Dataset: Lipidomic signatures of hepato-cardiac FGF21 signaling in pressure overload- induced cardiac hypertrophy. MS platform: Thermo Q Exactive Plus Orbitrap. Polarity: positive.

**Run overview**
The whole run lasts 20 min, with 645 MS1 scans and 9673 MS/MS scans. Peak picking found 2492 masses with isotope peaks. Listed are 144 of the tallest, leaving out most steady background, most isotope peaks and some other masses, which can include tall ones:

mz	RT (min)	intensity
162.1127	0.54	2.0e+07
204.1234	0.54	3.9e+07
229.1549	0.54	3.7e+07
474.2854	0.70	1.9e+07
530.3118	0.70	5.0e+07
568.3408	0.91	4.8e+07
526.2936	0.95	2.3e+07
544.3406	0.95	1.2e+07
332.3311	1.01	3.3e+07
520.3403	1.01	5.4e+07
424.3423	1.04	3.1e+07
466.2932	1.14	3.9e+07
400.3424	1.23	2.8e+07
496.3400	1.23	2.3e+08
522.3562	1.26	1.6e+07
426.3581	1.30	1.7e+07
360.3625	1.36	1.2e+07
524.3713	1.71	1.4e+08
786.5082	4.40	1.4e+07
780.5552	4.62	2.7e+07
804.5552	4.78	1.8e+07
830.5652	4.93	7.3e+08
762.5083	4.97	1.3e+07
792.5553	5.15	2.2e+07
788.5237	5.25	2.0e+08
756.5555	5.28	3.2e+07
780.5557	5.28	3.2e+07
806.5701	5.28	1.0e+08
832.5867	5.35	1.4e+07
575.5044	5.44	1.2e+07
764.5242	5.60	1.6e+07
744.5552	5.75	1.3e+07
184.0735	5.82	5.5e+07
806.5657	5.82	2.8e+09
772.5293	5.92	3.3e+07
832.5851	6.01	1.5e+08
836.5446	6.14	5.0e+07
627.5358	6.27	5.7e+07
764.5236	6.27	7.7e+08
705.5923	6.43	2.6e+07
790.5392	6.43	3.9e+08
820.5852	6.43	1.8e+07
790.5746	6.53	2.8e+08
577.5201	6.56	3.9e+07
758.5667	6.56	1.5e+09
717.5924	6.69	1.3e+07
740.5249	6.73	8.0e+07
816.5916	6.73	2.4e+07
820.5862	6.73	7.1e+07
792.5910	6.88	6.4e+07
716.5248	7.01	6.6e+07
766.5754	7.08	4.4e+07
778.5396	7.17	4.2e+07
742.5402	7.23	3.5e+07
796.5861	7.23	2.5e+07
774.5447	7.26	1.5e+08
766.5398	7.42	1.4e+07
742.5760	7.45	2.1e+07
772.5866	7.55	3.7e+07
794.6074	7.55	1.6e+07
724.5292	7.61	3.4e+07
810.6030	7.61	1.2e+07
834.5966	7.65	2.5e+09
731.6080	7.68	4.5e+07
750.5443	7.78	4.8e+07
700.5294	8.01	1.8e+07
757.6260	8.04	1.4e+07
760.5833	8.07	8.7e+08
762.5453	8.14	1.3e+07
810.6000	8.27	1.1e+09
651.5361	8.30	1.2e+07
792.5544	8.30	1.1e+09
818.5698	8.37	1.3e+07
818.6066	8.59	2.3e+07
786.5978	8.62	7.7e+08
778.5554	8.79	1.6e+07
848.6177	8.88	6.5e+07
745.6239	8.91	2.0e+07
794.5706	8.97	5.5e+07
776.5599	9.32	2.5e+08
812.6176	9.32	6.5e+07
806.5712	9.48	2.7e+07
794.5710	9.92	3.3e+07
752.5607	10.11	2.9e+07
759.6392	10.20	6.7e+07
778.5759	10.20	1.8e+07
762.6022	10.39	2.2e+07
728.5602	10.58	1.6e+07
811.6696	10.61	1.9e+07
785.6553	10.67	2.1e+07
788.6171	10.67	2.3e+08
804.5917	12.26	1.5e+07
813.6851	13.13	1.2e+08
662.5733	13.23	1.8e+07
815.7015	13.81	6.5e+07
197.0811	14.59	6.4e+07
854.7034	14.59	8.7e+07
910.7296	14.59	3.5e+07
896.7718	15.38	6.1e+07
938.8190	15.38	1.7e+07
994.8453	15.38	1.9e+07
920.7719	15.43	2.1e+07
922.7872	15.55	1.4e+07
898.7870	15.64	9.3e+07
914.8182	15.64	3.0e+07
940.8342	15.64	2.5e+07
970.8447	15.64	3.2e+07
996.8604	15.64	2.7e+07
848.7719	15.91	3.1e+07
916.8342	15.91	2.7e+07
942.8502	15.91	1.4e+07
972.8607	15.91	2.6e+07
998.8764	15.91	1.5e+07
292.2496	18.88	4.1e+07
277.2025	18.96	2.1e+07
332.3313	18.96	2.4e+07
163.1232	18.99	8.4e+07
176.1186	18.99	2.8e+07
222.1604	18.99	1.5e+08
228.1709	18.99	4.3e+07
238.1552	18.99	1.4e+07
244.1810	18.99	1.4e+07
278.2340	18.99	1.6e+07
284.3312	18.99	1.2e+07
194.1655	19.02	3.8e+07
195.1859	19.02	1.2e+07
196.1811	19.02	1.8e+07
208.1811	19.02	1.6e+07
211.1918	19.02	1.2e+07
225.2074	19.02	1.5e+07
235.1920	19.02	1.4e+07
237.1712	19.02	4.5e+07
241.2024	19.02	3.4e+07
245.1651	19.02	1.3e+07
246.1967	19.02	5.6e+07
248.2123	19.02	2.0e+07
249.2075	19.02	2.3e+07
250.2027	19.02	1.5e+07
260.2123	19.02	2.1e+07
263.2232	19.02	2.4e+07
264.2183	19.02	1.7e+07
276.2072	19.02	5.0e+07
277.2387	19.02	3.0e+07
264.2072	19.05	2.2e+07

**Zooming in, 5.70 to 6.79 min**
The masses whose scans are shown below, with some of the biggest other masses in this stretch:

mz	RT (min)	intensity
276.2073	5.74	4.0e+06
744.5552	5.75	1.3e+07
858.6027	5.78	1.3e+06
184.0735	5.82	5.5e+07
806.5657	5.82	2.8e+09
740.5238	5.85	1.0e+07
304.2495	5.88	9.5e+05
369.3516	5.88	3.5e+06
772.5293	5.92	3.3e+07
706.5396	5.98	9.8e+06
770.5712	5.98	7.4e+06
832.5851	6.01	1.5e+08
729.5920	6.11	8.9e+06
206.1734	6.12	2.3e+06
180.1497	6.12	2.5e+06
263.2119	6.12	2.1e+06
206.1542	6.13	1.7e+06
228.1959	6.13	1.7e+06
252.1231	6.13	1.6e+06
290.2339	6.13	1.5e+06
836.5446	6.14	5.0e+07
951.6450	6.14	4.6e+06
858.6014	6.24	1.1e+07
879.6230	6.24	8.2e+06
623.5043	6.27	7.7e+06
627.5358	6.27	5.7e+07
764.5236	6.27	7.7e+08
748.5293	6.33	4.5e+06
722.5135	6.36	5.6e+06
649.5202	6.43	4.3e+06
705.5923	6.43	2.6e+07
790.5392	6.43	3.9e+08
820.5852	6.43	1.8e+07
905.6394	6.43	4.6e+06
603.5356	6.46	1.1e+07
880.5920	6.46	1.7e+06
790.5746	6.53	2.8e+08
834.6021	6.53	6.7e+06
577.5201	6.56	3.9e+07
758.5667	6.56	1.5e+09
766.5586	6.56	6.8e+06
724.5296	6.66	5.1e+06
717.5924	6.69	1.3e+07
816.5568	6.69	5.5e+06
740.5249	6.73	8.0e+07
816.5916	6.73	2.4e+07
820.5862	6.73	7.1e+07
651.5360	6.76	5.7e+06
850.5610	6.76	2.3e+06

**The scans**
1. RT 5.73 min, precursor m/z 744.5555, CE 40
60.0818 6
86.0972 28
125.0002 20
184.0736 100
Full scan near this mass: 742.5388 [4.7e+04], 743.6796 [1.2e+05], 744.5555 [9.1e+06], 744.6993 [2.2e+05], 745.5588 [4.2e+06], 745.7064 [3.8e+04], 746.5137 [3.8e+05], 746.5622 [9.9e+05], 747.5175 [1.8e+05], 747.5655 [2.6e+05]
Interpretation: Composition C41H79NO8P+; not identified further. (p = 0.99).
Peak assignments: 60.0818 = C3H10N+; 86.0972 = C5H12N+; 125.0002 = C2H6O4P+; 184.0736 = C5H15NO4P+

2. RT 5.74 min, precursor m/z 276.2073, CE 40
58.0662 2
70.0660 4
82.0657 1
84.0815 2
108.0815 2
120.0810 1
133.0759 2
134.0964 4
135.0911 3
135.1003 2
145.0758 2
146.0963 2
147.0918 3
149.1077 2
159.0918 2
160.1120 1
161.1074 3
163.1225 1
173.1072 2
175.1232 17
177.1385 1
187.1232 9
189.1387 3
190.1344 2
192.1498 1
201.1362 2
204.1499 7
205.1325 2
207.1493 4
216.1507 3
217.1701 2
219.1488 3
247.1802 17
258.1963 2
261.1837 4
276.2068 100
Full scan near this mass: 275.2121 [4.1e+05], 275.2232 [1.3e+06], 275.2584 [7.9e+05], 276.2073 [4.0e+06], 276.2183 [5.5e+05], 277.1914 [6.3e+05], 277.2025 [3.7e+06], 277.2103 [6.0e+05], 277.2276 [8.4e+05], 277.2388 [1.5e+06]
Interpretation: Low-mass fragments fit 149.1077 C9H13N2+, 108.0815 C7H10N+, 84.0815 C5H10N+, 82.0657 C5H8N+, 70.0660 C4H8N+. Formula: undetermined. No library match.

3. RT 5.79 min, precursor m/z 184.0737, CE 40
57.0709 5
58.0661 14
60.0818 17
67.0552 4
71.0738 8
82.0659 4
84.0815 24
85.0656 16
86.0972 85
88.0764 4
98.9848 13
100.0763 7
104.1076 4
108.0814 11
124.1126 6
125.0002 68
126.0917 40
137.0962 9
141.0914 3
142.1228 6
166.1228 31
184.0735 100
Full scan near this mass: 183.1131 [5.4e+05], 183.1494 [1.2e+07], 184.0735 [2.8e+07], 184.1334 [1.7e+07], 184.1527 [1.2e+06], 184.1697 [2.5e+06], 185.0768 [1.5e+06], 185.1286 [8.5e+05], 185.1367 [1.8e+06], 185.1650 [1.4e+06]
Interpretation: Composition C5H15NO4P+; not identified further. (p = 0.97). Class: Organic phosphoric acids and derivatives.
Peak assignments: 57.0709 = C4H9+ (loss of CH6NO4P); 58.0661 = C3H8N+ (loss of C2H7O4P); 60.0818 = C3H10N+ (loss of C2H5O4P); 67.0552 = C5H7+; 82.0659 = C5H8N+; 84.0815 = C5H10N+; 85.0656 = C5H9O+; 86.0972 = C5H12N+ (loss of H3PO4); 88.0764 = C4H10NO+ (loss of CH5O3P); 98.9848 = H4O4P+ (loss of C5H11N); 100.0763 = C5H10NO+; 104.1076 = C5H14NO+ (loss of HPO3); 125.0002 = C2H6O4P+ (loss of C3H9N); 184.0735 = precursor

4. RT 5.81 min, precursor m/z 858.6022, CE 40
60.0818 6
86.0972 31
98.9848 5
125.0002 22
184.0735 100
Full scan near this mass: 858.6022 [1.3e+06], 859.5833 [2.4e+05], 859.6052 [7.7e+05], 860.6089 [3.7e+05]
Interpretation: [M+H]+ of PC 42:8, C50H84NO8P (rule-based lipid annotation).
Peak assignments: 60.0818 = C3H10N+; 86.0972 = C5H12N+; 98.9848 = H4O4P+; 125.0002 = C2H6O4P+; 184.0735 = C5H15NO4P+

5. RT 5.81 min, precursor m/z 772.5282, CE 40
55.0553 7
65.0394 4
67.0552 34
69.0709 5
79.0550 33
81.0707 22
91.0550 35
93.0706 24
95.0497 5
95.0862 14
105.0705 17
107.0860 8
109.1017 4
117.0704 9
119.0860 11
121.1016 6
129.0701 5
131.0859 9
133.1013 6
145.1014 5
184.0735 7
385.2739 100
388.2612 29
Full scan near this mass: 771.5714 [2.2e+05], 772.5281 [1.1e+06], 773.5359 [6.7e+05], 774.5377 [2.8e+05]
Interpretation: [M+H]+ of C45H74NO7P. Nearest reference: PE O-40:9; the fit is partial.
Peak assignments: 79.0550 = C6H7+; 81.0707 = C6H9+; 91.0550 = C7H7+; 93.0706 = C7H9+; 95.0862 = C7H11+; 105.0705 = C8H9+; 107.0860 = C8H11+; 109.1017 = C8H13+; 117.0704 = C9H9+; 119.0860 = C9H11+; 121.1016 = C9H13+; 131.0859 = C10H11+; 133.1013 = C10H13+; 184.0735 = C5H15NO4P+; 385.2739 = C18H42O6P+

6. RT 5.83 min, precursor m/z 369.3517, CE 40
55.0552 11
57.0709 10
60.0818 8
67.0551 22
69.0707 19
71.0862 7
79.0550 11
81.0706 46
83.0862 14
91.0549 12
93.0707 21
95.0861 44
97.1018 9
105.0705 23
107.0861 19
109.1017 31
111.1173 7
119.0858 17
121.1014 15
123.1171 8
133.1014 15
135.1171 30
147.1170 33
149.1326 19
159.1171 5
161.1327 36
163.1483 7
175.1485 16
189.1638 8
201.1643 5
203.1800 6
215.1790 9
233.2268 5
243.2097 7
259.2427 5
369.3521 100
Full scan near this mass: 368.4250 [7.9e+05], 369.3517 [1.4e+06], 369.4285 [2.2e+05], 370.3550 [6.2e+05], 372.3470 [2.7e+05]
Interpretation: Composition C27H45+; not identified further. (p = 1.00).
Peak assignments: 55.0552 = C4H7+; 57.0709 = C4H9+; 67.0551 = C5H7+; 69.0707 = C5H9+; 71.0862 = C5H11+; 79.0550 = C6H7+; 81.0706 = C6H9+; 83.0862 = C6H11+; 91.0549 = C7H7+; 93.0707 = C7H9+; 95.0861 = C7H11+; 97.1018 = C7H13+; 105.0705 = C8H9+; 107.0861 = C8H11+; 109.1017 = C8H13+; 111.1173 = C8H15+; 119.0858 = C9H11+; 121.1014 = C9H13+; 123.1171 = C9H15+; 133.1014 = C10H13+; 135.1171 = C10H15+; 147.1170 = C11H15+; 149.1326 = C11H17+; 159.1171 = C12H15+; 161.1327 = C12H17+; 163.1483 = C12H19+; 175.1485 = C13H19+ (loss of C14H26); 201.1643 = C15H21+ (loss of C12H24); 203.1800 = C15H23+ (loss of C12H22); 233.2268 = C17H29+ (loss of C10H16); 259.2427 = C19H31+ (loss of C8H14); 369.3521 = precursor
Possible structures (probability): Cholestan-3-One, CC(C)CCCC(C)C1CCC2C3CCC4CC(=O)CCC4(C)C3CCC12C as [M+H-H2O]+: 0.18; 5-beta-cholestan-3-beta,6-beta-diol, CC(C)CCCC(C)C1CCC2C3CC(O)C4CC(O)CCC4(C)C3CCC12C as [M+H-2H2O]+: 0.07; 5beta-cholestane-3alpha,7alpha-diol, CC(C)CCCC(C)C1CCC2C3C(O)CC4CC(O)CCC4(C)C3CCC12C as [M+H-2H2O]+: 0.06; 5alpha-Hydroxycholesterol, CC(C)CCCC(C)C1CCC2C3CCC4(O)CC(O)CCC4(C)C3CCC12C as [M+H-2H2O]+: 0.06; CC(C)CCCC(C)C1CCC2C3CCC4CC(O)CC(O)C4(C)C3CCC12C as [M+H-2H2O]+: 0.05; something else: 0.58

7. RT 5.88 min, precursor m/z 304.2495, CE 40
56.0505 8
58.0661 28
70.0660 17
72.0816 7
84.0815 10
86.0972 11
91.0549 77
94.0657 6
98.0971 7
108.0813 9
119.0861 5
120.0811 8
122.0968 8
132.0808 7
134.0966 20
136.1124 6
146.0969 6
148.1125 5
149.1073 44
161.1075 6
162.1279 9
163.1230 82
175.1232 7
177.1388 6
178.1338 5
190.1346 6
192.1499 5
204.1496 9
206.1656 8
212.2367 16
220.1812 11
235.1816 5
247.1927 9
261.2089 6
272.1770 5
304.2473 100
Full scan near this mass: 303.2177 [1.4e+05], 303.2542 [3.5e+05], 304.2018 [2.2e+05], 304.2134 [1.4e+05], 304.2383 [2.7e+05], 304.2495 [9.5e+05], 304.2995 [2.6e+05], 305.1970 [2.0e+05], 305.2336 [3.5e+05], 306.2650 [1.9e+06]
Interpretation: Low-mass fragments fit 98.0971 C6H12N+, 94.0657 C6H8N+, 91.0549 C7H7+, 86.0972 C5H12N+, 84.0815 C5H10N+, 72.0816 C4H10N+, 70.0660 C4H8N+, 58.0661 C3H8N+. Formula: undetermined. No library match.

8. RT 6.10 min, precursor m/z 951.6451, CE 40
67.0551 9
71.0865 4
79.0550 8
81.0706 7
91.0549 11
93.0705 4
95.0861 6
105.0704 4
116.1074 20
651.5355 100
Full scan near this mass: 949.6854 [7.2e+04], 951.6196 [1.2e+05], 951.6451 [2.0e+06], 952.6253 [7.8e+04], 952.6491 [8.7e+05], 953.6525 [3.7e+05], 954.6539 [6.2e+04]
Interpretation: Low-mass fragments fit 116.1074 C6H14NO+, 95.0861 C7H11+, 91.0549 C7H7+, 81.0706 C6H9+, 79.0550 C6H7+, 67.0551 C5H7+. Formula: undetermined. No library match.

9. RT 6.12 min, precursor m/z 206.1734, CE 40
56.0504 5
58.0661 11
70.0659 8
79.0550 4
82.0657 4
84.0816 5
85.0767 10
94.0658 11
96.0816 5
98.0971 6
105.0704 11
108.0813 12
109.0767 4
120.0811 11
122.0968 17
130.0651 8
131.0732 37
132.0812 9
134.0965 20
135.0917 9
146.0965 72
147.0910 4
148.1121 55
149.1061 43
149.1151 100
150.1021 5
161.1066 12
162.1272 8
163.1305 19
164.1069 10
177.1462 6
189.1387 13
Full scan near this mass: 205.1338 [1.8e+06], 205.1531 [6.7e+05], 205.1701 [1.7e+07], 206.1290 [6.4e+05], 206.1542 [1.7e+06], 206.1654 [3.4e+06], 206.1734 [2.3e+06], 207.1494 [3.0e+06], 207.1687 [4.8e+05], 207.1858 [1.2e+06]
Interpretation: Formula: undetermined. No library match. The spectrum may be mixed.

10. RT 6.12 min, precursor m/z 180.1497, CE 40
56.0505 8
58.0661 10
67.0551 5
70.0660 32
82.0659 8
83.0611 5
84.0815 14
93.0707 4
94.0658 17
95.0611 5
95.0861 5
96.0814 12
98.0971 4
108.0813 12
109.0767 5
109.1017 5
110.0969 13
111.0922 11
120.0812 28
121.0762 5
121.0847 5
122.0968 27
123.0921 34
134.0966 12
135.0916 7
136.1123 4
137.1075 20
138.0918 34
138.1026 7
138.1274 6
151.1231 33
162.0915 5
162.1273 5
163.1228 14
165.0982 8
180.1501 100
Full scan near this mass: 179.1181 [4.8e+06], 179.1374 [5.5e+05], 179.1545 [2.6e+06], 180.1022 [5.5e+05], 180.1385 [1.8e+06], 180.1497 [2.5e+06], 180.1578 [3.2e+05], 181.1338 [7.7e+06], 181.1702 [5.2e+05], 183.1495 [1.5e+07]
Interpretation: Composition C10H18N3+; not identified further. (p = 0.99) The spectrum may be mixed.
Peak assignments: 56.0505 = C3H6N+ (loss of C7H12N2); 58.0661 = C3H8N+ (loss of C7H10N2); 67.0551 = C5H7+ (loss of C5H11N3); 70.0660 = C4H8N+ (loss of C6H10N2); 82.0659 = C5H8N+ (loss of C5H10N2); 83.0611 = C4H7N2+ (loss of C6H11N); 84.0815 = C5H10N+ (loss of C5H8N2); 93.0707 = C7H9+ (loss of C3H9N3); 94.0658 = C6H8N+ (loss of C4H10N2); 95.0611 = C5H7N2+ (loss of C5H11N); 95.0861 = C7H11+ (loss of C3H7N3); 96.0814 = C6H10N+ (loss of C4H8N2); 98.0971 = C6H12N+ (loss of C4H6N2); 108.0813 = C7H10N+ (loss of C3H8N2); 109.0767 = C6H9N2+ (loss of C4H9N); 109.1017 = C8H13+ (loss of C2H5N3); 110.0969 = C7H12N+ (loss of C3H6N2); 111.0922 = C6H11N2+ (loss of C4H7N); 121.0762 = C7H9N2+ (loss of C3H9N); 123.0921 = C7H11N2+ (loss of C3H7N); 136.1123 = C9H14N+ (loss of CH4N2); 137.1075 = C8H13N2+ (loss of C2H5N); 138.1026 = C7H12N3+ (loss of C3H6); 151.1231 = C9H15N2+ (loss of CH3N); 180.1501 = precursor

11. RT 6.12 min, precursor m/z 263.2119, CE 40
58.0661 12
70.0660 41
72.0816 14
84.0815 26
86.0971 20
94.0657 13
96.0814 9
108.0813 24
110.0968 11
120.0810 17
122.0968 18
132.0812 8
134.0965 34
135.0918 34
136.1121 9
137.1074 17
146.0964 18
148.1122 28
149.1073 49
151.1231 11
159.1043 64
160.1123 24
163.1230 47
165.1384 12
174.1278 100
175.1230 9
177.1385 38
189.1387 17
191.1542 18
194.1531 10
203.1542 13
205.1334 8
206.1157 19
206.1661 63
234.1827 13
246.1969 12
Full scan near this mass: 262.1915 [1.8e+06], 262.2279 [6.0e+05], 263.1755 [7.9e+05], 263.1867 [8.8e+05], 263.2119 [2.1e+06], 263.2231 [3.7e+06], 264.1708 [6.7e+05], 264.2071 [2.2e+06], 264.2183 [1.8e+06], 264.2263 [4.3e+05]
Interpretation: Low-mass fragments fit 132.0812 C9H10N+, 110.0968 C7H12N+, 108.0813 C7H10N+, 96.0814 C6H10N+, 94.0657 C6H8N+, 86.0971 C5H12N+, 84.0815 C5H10N+, 72.0816 C4H10N+, 70.0660 C4H8N+, 58.0661 C3H8N+. Formula: undetermined. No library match. The spectrum may be mixed.

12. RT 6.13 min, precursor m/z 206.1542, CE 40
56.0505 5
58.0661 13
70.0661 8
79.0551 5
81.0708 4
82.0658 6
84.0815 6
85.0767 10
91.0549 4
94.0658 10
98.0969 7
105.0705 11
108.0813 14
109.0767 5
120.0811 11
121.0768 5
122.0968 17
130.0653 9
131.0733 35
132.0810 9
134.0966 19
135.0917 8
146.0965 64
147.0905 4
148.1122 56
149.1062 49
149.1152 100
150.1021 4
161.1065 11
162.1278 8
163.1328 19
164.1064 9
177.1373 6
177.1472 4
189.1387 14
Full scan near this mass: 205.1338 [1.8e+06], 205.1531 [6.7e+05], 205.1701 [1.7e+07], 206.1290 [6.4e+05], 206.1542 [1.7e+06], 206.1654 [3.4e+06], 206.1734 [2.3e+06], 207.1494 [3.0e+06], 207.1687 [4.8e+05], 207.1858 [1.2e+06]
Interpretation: Likely formula C13H19NO ([M+H]+, ion C13H20NO+). (p = 0.76) The spectrum may be mixed.
Peak assignments: 56.0505 = C3H6N+ (loss of C10H14O); 58.0661 = C3H8N+ (loss of C10H12O); 70.0661 = C4H8N+ (loss of C9H12O); 79.0551 = C6H7+ (loss of C7H13NO); 81.0708 = C6H9+ (loss of C7H11NO); 82.0658 = C5H8N+ (loss of C8H12O); 84.0815 = C5H10N+ (loss of C8H10O); 91.0549 = C7H7+ (loss of C6H13NO); 94.0658 = C6H8N+ (loss of C7H12O); 98.0969 = C6H12N+ (loss of C7H8O); 105.0705 = C8H9+ (loss of C5H11NO); 108.0813 = C7H10N+ (loss of C6H10O); 131.0733 = C9H9N+•; 132.0810 = C9H10N+ (loss of C4H10O); 146.0965 = C10H12N+ (loss of C3H8O); 148.1122 = C10H14N+ (loss of C3H6O); 162.1278 = C11H16N+ (loss of C2H4O)
Possible structures for C13H19NO [M+H]+ (probability): CC(=O)CC(C)NCCc1ccccc1: 0.41; something else: 0.59

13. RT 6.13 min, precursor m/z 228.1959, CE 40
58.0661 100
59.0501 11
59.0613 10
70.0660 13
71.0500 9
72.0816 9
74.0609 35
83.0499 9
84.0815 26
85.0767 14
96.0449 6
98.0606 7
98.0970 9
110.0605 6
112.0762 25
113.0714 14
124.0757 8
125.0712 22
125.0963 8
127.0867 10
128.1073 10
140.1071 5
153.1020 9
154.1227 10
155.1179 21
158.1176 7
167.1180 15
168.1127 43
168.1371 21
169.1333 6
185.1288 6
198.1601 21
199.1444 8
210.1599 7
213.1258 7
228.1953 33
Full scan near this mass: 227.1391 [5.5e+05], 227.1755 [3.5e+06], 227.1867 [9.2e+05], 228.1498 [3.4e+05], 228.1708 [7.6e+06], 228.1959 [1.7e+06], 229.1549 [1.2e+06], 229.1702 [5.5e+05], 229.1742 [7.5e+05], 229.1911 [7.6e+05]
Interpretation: Best ion formula, uncertain: C13H26NO2+. (p = 0.58) The spectrum may be mixed.
Peak assignments: 58.0661 = C3H8N+ (loss of C10H18O2); 59.0501 = C3H7O+ (loss of C10H19NO); 70.0660 = C4H8N+ (loss of C9H18O2); 71.0500 = C4H7O+ (loss of C9H19NO); 72.0816 = C4H10N+ (loss of C9H16O2); 74.0609 = C3H8NO+ (loss of C10H18O); 83.0499 = C5H7O+ (loss of C8H19NO); 84.0815 = C5H10N+ (loss of C8H16O2); 96.0449 = C5H6NO+; 98.0606 = C5H8NO+ (loss of C8H18O); 98.0970 = C6H12N+ (loss of C7H14O2); 110.0605 = C6H8NO+; 112.0762 = C6H10NO+ (loss of C7H16O); 124.0757 = C7H10NO+; 125.0963 = C8H13O+ (loss of C5H13NO); 128.1073 = C7H14NO+ (loss of C6H12O); 140.1071 = C8H14NO+ (loss of C5H12O); 154.1227 = C9H16NO+ (loss of C4H10O); 158.1176 = C8H16NO2+ (loss of C5H10); 228.1953 = precursor

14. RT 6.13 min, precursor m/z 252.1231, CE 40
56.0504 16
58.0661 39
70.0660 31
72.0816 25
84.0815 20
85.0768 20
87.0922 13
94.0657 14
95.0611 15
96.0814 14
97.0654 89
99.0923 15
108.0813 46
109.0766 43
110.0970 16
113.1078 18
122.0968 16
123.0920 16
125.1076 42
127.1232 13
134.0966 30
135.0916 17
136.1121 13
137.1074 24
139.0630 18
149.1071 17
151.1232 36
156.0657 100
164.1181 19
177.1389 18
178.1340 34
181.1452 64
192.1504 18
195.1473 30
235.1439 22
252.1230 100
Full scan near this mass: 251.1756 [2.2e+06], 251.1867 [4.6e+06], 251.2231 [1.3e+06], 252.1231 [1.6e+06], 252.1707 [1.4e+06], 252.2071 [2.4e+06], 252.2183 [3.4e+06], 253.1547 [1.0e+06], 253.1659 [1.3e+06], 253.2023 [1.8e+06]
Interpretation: Best ion formula, uncertain: C13H18NO4+. The call may need more than this one scan. The spectrum may be mixed.

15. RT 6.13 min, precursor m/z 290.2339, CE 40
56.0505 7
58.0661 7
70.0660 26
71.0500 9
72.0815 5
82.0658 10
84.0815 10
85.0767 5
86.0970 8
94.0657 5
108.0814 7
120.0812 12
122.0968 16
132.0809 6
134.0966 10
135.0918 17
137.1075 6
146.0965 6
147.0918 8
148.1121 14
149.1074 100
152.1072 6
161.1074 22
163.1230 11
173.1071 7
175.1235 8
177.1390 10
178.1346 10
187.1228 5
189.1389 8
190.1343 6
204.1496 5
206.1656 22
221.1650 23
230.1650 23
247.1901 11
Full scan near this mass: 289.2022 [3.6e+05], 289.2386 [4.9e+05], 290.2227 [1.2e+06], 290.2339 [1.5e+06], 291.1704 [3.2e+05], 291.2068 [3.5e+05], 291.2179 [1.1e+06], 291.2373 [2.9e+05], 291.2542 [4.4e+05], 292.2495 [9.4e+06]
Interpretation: Low-mass fragments fit 137.1075 C8H13N2+, 86.0970 C5H12N+, 85.0767 C4H9N2+, 84.0815 C5H10N+, 82.0658 C5H8N+, 71.0500 C4H7O+, 70.0660 C4H8N+, 58.0661 C3H8N+. Formula: undetermined. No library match. The spectrum may be mixed.

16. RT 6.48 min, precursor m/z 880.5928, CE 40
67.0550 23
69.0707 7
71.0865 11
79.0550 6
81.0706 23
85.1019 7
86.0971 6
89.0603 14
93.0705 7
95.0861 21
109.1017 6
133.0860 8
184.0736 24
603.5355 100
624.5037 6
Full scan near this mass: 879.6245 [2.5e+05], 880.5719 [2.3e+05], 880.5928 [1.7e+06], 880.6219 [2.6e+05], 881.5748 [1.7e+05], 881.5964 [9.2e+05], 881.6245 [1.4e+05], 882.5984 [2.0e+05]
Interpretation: Level 3: PI 36:2 | C45H83O13P | [M+NH4]+. Sum composition; the individual chains are not resolved.
Peak assignments: 67.0550 = C5H7+; 69.0707 = C5H9+; 71.0865 = C5H11+; 79.0550 = C6H7+; 81.0706 = C6H9+; 85.1019 = C6H13+; 93.0705 = C7H9+; 95.0861 = C7H11+; 109.1017 = C8H13+

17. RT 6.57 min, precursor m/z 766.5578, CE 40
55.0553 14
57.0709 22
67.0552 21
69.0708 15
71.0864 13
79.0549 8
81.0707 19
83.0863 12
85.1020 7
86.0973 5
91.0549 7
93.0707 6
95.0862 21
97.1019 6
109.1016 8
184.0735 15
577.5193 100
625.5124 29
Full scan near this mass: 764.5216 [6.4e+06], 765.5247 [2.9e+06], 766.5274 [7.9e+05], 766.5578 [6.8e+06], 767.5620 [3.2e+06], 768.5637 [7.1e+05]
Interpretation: PG 34:1, C40H77O10P, [M+NH4]+; phosphatidylglycerol (or its isomer BMP) by its class-specific fragments.
Peak assignments: 55.0553 = C4H7+; 57.0709 = C4H9+; 67.0552 = C5H7+; 69.0708 = C5H9+; 71.0864 = C5H11+; 79.0549 = C6H7+; 81.0707 = C6H9+; 83.0863 = C6H11+; 85.1020 = C6H13+; 91.0549 = C7H7+; 93.0707 = C7H9+; 95.0862 = C7H11+; 97.1019 = C7H13+; 109.1016 = C8H13+

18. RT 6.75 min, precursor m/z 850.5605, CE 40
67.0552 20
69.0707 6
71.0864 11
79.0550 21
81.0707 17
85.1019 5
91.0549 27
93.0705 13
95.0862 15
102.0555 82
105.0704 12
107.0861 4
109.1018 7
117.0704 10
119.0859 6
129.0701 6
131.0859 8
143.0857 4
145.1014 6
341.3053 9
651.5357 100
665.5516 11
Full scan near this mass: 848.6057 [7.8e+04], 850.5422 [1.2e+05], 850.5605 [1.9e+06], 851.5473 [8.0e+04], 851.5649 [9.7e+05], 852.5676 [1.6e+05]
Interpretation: Best ion formula, uncertain: C47H81NO10P+. (p = 0.70).
Peak assignments: 67.0552 = C5H7+; 69.0707 = C5H9+; 71.0864 = C5H11+; 79.0550 = C6H7+; 81.0707 = C6H9+; 85.1019 = C6H13+; 91.0549 = C7H7+; 93.0705 = C7H9+; 95.0862 = C7H11+; 102.0555 = C4H8NO2+; 105.0704 = C8H9+; 107.0861 = C8H11+; 109.1018 = C8H13+; 117.0704 = C9H9+; 119.0859 = C9H11+; 129.0701 = C10H9+; 131.0859 = C10H11+; 143.0857 = C11H11+; 145.1014 = C11H13+

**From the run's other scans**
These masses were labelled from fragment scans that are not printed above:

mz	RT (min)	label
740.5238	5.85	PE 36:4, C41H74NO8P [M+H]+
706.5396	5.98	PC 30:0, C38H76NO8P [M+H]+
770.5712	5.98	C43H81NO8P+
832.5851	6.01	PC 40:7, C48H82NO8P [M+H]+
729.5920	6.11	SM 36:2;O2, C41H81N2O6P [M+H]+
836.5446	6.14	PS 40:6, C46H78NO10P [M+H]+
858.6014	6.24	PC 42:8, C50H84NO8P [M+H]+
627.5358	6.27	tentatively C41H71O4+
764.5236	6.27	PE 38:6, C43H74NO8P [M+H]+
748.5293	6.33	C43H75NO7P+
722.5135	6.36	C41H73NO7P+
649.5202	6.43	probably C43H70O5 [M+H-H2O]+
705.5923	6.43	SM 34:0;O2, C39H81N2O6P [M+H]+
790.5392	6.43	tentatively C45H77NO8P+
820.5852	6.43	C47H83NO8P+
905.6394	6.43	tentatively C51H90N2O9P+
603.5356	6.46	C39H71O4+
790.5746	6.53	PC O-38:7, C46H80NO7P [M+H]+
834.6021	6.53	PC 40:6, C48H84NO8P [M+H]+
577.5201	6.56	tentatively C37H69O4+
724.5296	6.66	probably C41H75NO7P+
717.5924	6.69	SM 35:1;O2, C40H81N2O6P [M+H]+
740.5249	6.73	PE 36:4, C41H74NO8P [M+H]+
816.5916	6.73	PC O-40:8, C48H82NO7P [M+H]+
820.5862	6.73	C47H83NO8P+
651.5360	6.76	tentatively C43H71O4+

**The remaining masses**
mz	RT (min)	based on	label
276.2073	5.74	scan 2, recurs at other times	no label (perhaps background, or a peak's tail)
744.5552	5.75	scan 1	C41H79NO8P+
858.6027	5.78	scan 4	PC 42:8, C50H84NO8P [M+H]+
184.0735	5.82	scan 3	C5H15NO4P+
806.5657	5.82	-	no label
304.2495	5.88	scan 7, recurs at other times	no label (perhaps background, or a peak's tail)
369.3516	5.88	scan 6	C27H45+
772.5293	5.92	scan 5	tentatively PE O-40:9 or an isomer, C45H74NO7P [M+H]+
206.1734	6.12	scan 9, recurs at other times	no label (perhaps background, or a peak's tail)
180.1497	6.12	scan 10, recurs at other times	C10H18N3+ (the spectrum may be mixed) (perhaps background, or a peak's tail)
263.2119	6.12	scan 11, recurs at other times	no label (perhaps background, or a peak's tail)
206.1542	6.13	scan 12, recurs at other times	probably C13H19NO [M+H]+ (the spectrum may be mixed) (perhaps background, or a peak's tail)
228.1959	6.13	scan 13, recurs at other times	tentatively C13H26NO2+ (the spectrum may be mixed) (perhaps background, or a peak's tail)
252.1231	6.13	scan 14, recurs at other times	tentatively C13H18NO4+ (the spectrum may be mixed) (perhaps background, or a peak's tail)
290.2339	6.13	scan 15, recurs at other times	no label (perhaps background, or a peak's tail)
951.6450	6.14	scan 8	no label
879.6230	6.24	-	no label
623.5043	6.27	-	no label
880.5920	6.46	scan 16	PI 36:2, C45H83O13P [M+NH4]+
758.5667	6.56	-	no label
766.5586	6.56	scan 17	PG 34:1 or its isomer BMP, C40H77O10P [M+NH4]+
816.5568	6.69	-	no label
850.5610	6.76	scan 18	tentatively C47H81NO10P+